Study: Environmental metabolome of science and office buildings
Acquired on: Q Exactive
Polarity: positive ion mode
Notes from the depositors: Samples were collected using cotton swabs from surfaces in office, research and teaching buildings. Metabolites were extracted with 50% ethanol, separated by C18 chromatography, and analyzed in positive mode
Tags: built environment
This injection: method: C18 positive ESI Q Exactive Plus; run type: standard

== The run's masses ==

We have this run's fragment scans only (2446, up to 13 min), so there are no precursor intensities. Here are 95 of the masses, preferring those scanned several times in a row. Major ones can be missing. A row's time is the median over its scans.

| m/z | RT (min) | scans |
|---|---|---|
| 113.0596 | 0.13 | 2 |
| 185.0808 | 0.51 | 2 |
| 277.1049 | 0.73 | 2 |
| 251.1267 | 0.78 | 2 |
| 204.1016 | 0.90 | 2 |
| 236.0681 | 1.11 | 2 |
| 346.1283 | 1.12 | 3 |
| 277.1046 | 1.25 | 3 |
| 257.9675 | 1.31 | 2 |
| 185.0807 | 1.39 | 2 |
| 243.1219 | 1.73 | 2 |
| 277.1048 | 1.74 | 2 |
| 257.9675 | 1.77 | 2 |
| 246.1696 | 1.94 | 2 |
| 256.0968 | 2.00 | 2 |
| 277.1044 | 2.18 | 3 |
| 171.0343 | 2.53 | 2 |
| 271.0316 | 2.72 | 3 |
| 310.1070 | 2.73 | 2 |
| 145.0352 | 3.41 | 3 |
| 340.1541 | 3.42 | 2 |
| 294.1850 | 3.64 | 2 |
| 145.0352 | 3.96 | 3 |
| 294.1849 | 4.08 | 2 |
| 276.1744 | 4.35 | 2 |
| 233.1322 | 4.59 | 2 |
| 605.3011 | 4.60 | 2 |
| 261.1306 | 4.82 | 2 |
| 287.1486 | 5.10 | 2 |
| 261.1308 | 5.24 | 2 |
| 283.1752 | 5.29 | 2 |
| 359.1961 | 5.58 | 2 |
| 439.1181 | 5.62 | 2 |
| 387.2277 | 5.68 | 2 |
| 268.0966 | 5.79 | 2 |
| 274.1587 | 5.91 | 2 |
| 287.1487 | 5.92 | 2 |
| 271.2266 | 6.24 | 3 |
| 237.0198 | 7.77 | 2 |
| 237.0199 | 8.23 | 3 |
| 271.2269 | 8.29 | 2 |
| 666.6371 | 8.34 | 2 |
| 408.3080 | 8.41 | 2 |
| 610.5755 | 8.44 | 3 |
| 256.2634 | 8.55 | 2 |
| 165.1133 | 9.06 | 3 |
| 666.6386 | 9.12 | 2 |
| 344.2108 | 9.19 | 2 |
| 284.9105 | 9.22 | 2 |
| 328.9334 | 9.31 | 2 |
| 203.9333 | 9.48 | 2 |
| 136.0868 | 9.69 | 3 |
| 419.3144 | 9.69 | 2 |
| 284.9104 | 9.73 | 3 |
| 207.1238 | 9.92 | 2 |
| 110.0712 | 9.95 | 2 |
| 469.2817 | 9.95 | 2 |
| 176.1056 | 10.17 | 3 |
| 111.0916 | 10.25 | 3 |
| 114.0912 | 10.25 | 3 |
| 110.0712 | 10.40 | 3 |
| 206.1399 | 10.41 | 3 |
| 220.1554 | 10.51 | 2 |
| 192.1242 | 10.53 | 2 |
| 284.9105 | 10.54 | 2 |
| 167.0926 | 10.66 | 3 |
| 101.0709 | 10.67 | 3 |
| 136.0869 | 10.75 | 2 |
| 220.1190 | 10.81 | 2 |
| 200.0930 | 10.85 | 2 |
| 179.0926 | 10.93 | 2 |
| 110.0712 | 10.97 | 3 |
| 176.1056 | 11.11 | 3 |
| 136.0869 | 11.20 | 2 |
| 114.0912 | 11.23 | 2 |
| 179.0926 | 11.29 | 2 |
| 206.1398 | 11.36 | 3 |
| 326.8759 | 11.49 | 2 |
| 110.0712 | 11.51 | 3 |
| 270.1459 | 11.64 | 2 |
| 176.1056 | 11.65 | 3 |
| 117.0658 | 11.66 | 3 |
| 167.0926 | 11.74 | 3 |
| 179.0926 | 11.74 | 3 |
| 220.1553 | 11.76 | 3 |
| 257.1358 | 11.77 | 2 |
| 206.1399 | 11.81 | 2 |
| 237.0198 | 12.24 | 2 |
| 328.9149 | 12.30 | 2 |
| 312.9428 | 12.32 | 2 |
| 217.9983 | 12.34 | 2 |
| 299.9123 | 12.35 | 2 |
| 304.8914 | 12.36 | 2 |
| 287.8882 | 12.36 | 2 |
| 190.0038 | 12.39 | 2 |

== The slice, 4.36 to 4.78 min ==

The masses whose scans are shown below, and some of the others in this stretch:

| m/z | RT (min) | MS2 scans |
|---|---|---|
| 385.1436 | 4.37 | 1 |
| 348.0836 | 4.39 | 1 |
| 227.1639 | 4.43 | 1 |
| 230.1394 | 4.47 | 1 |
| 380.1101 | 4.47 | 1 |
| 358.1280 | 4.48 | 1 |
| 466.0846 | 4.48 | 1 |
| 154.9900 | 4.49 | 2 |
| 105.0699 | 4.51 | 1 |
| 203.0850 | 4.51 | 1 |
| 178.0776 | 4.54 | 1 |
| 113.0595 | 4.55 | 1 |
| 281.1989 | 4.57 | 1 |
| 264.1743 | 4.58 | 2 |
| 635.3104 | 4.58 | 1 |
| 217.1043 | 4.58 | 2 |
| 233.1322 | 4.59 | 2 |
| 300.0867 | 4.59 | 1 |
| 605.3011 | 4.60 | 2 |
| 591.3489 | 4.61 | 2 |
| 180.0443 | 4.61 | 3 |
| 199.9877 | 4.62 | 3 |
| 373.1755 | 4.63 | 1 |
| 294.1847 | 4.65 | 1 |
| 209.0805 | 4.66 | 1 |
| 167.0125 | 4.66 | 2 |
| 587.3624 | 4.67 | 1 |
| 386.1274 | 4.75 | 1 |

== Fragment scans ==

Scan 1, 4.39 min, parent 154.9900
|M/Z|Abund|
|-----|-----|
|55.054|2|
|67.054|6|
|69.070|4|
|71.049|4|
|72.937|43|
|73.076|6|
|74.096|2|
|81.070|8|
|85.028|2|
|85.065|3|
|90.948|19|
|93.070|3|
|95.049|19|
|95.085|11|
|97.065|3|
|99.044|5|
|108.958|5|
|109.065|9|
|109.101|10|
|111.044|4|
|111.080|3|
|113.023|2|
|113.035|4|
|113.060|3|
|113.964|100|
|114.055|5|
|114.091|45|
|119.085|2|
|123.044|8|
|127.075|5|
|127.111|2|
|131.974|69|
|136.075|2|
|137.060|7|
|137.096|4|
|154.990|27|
Likely iron adduct ion: FeC4H7N2O+. Estimated probability 0.93.

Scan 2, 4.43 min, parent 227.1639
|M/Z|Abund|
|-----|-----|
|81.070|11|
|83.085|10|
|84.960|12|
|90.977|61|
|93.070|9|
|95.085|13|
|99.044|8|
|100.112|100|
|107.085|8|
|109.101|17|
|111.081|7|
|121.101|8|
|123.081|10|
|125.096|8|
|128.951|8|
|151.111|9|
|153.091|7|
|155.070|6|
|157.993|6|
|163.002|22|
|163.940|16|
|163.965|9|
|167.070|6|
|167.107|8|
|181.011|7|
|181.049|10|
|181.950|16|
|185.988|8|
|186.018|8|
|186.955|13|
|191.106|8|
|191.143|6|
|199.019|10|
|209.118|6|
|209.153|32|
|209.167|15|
Tentative composition C13H23O3+. Much of the strong signal is not assigned to this ion.

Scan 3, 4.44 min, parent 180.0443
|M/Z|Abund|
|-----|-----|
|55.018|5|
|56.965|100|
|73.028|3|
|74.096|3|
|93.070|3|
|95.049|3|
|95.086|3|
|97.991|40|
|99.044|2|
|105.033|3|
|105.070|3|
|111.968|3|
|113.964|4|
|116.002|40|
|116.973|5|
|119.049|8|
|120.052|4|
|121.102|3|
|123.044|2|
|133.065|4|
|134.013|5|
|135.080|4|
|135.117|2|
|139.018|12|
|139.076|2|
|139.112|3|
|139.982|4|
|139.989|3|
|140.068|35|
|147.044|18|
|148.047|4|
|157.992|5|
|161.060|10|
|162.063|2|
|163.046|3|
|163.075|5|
Likely calcium adduct ion: CaC6H10N3O+. This scan alone may not settle the call. Estimated probability 0.92.

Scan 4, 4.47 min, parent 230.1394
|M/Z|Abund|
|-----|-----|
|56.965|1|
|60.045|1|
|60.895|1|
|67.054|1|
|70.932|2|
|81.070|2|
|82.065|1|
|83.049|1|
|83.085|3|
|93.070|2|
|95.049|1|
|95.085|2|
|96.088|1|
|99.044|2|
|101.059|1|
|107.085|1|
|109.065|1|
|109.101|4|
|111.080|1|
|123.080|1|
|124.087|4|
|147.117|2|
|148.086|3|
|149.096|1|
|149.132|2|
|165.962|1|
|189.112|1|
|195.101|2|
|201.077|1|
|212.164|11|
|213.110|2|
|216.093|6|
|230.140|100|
Tentative composition C12H16N5+. This spectrum alone may not be enough to confirm it.

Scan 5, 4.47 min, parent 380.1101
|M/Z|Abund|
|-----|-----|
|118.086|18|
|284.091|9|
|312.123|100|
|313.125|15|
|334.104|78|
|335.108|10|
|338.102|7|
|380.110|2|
Likely formula C19H19NO6 ([M+Na]+, ion C19H19NNaO6+). This ion alone may not settle the call. Estimated probability 0.82.
Peak assignments: 118.086 C5H12NO2+; 284.091 C16H14NO4+ loss of C3H5NaO2; 312.123 C18H18NO4+ loss of CHNaO2; 334.104 C18H17NNaO4+ loss of CH2O2; 338.102 C19H16NO5+; 380.110 precursor

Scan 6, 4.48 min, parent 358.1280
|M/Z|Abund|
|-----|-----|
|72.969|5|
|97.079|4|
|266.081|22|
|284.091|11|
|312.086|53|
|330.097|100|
Elutes with scan 5, and the two masses fit one molecule, C19H19NO6, as [M+Na]+ there and [M+H]+ here. So this ion is probably C19H20NO6+.
Peak assignments: 266.081 C16H12NO3+ loss of C3H8O3; 284.091 C16H14NO4+ loss of C3H6O2; 312.086 C17H14NO5+ loss of C2H6O; 330.097 C17H16NO6+ loss of C2H4
Possible structures for C19H19NO6 [M+H]+ (probability): CCOC(=O)c1cn2c(cc1=O)-c1cc3c(cc1CC2)OCC(O)CO3: 10%; none of these: 90%

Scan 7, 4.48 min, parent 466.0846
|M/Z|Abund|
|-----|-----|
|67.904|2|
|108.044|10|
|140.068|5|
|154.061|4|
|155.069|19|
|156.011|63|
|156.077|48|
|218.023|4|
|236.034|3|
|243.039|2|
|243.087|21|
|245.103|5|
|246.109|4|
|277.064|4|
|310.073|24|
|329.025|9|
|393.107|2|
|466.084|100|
[M+H]+ of C18H19N5O6S2, probably COc1cc(NS(=O)(=O)c2ccc(NS(=O)(=O)c3ccc(N)cc3)cc2)nc(OC)n1. Estimated probability 0.74.
Peak assignments: 108.044 C6H6NO+; 154.061 C6H8N3O2+ (*Nc1cc(OC)nc(OC)n1); 155.069 C6H9N3O2+•; 156.011 C6H6NO2S+ (*S(=O)(=O)c1ccc(N)cc1); 156.077 C6H10N3O2+ (*Nc1cc(OC)nc(OC)n1); 245.103 C12H13N4O2+; 310.073 C12H14N4O4S+•; 329.025 C12H13N2O5S2+; 466.084 precursor
Possible structures for C18H19N5O6S2 [M+H]+ (probability): COc1cc(NS(=O)(=O)c2ccc(NS(=O)(=O)c3ccc(N)cc3)cc2)nc(OC)n1: 74%; none of these: 26%

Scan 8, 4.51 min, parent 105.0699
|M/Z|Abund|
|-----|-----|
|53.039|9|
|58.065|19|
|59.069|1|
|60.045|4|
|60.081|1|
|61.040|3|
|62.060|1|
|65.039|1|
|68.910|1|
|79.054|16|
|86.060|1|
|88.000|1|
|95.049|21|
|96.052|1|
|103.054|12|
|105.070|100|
Ion formula C8H9+; adduct and structure open.

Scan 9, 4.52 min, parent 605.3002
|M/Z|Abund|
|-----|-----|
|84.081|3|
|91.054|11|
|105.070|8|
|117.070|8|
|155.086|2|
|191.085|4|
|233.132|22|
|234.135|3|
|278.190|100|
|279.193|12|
Low-mass fragments fit 117.070 C9H9+, 105.070 C8H9+, 91.054 C7H7+. Formula candidates: C30H45N4O7S+, score 0.11. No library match.

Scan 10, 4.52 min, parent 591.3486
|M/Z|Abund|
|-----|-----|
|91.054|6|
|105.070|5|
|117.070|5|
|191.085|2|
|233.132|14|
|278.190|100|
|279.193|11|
Low-mass fragments fit 117.070 C9H9+, 105.070 C8H9+, 91.054 C7H7+. Formula: undetermined. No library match.

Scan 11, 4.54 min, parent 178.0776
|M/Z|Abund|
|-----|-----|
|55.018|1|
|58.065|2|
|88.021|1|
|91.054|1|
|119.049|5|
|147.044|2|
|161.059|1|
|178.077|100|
Formula: undetermined. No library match.

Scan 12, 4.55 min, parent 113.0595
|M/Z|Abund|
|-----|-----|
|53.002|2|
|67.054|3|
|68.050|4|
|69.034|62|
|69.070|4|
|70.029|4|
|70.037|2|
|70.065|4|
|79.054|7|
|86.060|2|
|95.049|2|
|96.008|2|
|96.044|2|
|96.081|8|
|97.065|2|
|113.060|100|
[M+H-H2O]+ of C6H10O3; best candidate, uncertain: (Hydroxyethyl)methacrylate, C=C(C)C(=O)OCCO. Estimated probability 0.67.
Peak assignments: 67.054 C5H7+ loss of CH2O2; 69.034 C4H5O+ loss of C2H4O; 69.070 C5H9+ loss of CO2; 113.060 precursor
Possible structures for C6H10O3 [M+H-H2O]+ (probability): (Hydroxyethyl)methacrylate, C=C(C)C(=O)OCCO: 67%; none of these: 33%

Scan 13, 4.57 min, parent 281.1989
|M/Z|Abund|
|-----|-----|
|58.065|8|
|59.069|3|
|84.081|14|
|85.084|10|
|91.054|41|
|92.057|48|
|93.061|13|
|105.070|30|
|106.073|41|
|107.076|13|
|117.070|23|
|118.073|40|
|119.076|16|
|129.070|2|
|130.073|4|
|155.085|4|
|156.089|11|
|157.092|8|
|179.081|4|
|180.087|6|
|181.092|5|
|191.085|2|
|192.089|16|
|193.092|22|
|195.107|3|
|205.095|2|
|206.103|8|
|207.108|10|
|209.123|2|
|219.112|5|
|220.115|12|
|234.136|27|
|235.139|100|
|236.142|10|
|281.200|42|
Low-mass fragments fit 117.070 C9H9+, 105.070 C8H9+, 91.054 C7H7+, 84.081 C5H10N+, 58.065 C3H8N+. Often a marker: 91.054 (benzyl or tropylium); isomers are possible. Formula: undetermined. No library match.

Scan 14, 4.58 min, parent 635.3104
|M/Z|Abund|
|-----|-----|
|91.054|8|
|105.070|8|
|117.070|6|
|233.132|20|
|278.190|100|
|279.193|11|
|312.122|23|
Low-mass fragments fit 117.070 C9H9+, 105.070 C8H9+, 91.054 C7H7+. Formula: undetermined. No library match.

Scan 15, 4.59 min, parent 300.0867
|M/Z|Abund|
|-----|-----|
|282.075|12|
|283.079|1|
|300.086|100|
Tentative composition C16H14NO5+. Estimated probability 0.72.
Peak assignments: 282.075 C16H12NO4+ loss of H2O; 300.086 precursor

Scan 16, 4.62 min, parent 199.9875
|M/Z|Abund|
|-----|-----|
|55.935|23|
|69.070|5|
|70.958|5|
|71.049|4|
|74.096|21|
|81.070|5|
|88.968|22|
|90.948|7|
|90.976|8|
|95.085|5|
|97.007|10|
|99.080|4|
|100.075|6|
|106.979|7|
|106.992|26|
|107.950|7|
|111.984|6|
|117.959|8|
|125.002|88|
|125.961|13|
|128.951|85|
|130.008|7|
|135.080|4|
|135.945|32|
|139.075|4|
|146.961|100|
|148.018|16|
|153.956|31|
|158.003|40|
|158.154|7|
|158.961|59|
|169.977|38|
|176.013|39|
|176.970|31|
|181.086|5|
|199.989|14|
Likely iron adduct ion: FeC5H8N2O3+. Estimated probability 0.95.

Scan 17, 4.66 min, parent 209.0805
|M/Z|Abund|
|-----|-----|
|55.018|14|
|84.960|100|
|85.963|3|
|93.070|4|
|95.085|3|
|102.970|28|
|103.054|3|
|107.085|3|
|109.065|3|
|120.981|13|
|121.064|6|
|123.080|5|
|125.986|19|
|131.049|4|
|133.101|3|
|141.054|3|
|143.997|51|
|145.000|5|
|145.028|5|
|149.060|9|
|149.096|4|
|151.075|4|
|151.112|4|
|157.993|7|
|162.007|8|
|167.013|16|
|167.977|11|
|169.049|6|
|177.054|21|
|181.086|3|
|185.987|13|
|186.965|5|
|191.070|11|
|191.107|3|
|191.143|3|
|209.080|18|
Ion formula C11H13O4+; adduct and structure open. This scan alone may not settle the call. Much of the strong signal is not assigned to this ion.

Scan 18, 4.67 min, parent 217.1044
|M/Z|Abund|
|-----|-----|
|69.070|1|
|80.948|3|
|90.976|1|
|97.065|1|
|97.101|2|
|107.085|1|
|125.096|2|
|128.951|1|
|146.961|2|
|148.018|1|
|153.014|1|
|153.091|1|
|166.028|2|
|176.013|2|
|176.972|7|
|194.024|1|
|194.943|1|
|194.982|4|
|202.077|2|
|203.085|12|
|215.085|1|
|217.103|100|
Tentative composition C8H18NaO5+. This scan alone may not settle the call.

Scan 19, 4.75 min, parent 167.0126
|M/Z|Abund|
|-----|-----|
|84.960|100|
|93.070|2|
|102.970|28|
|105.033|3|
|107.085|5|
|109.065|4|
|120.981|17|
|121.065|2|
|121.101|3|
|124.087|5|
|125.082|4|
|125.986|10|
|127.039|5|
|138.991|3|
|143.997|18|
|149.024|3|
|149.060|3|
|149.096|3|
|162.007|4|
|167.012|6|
Likely inorganic or metal-containing ion. Estimated probability 0.80.

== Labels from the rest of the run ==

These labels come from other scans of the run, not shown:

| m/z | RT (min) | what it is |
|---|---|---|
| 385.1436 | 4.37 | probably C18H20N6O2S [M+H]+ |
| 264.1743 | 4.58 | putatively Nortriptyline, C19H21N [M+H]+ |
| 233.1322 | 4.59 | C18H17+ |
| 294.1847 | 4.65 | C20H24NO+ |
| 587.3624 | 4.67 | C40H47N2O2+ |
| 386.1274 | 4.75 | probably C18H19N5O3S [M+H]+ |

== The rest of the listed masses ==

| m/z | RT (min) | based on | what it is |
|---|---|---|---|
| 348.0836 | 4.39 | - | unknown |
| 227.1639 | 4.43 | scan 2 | tentatively C13H23O3+ (the spectrum may be mixed) |
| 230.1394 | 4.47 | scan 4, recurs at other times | tentatively C12H16N5+ (perhaps background, or a peak's tail) |
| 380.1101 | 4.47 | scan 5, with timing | probably [M+Na]+ of the molecule that gives 358.1280 (C19H19NO6) |
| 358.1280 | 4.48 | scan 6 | probably C19H19NO6 [M+H]+ |
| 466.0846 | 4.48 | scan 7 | likely COc1cc(NS(=O)(=O)c2ccc(NS(=O)(=O)c3ccc(N)cc3)cc2)nc(OC)n1, C18H19N5O6S2 [M+H]+, often an added standard |
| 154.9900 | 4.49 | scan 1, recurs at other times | probably an iron adduct ion (perhaps background, or a peak's tail) |
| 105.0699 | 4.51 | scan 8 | probably C8H9+ |
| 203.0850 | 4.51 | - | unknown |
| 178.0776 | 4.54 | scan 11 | unknown |
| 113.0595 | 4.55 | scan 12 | tentatively (Hydroxyethyl)methacrylate, C6H10O3 [M+H-H2O]+, usually a lab contaminant |
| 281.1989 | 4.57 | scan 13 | unknown |
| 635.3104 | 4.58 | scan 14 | unknown |
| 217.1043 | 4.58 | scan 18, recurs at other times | tentatively C8H18NaO5+ (perhaps background, or a peak's tail) |
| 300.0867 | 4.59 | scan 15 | tentatively C16H14NO5+ |
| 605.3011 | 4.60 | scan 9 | unknown |
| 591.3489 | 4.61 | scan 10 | unknown |
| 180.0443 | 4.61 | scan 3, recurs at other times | probably a calcium adduct ion (perhaps background, or a peak's tail) |
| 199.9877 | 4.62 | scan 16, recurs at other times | probably an iron adduct ion (perhaps background, or a peak's tail) |
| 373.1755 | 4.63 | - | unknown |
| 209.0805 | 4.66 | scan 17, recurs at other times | probably C11H13O4+ (the spectrum may be mixed) (perhaps background, or a peak's tail) |
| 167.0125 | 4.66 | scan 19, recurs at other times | probably an inorganic or metal-containing ion (perhaps background, or a peak's tail) |

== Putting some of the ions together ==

- At 4.48 min, 2 masses probably come from one molecule, C19H19NO6: 358.1280 [M+H]+ and 380.1101 [M+Na]+.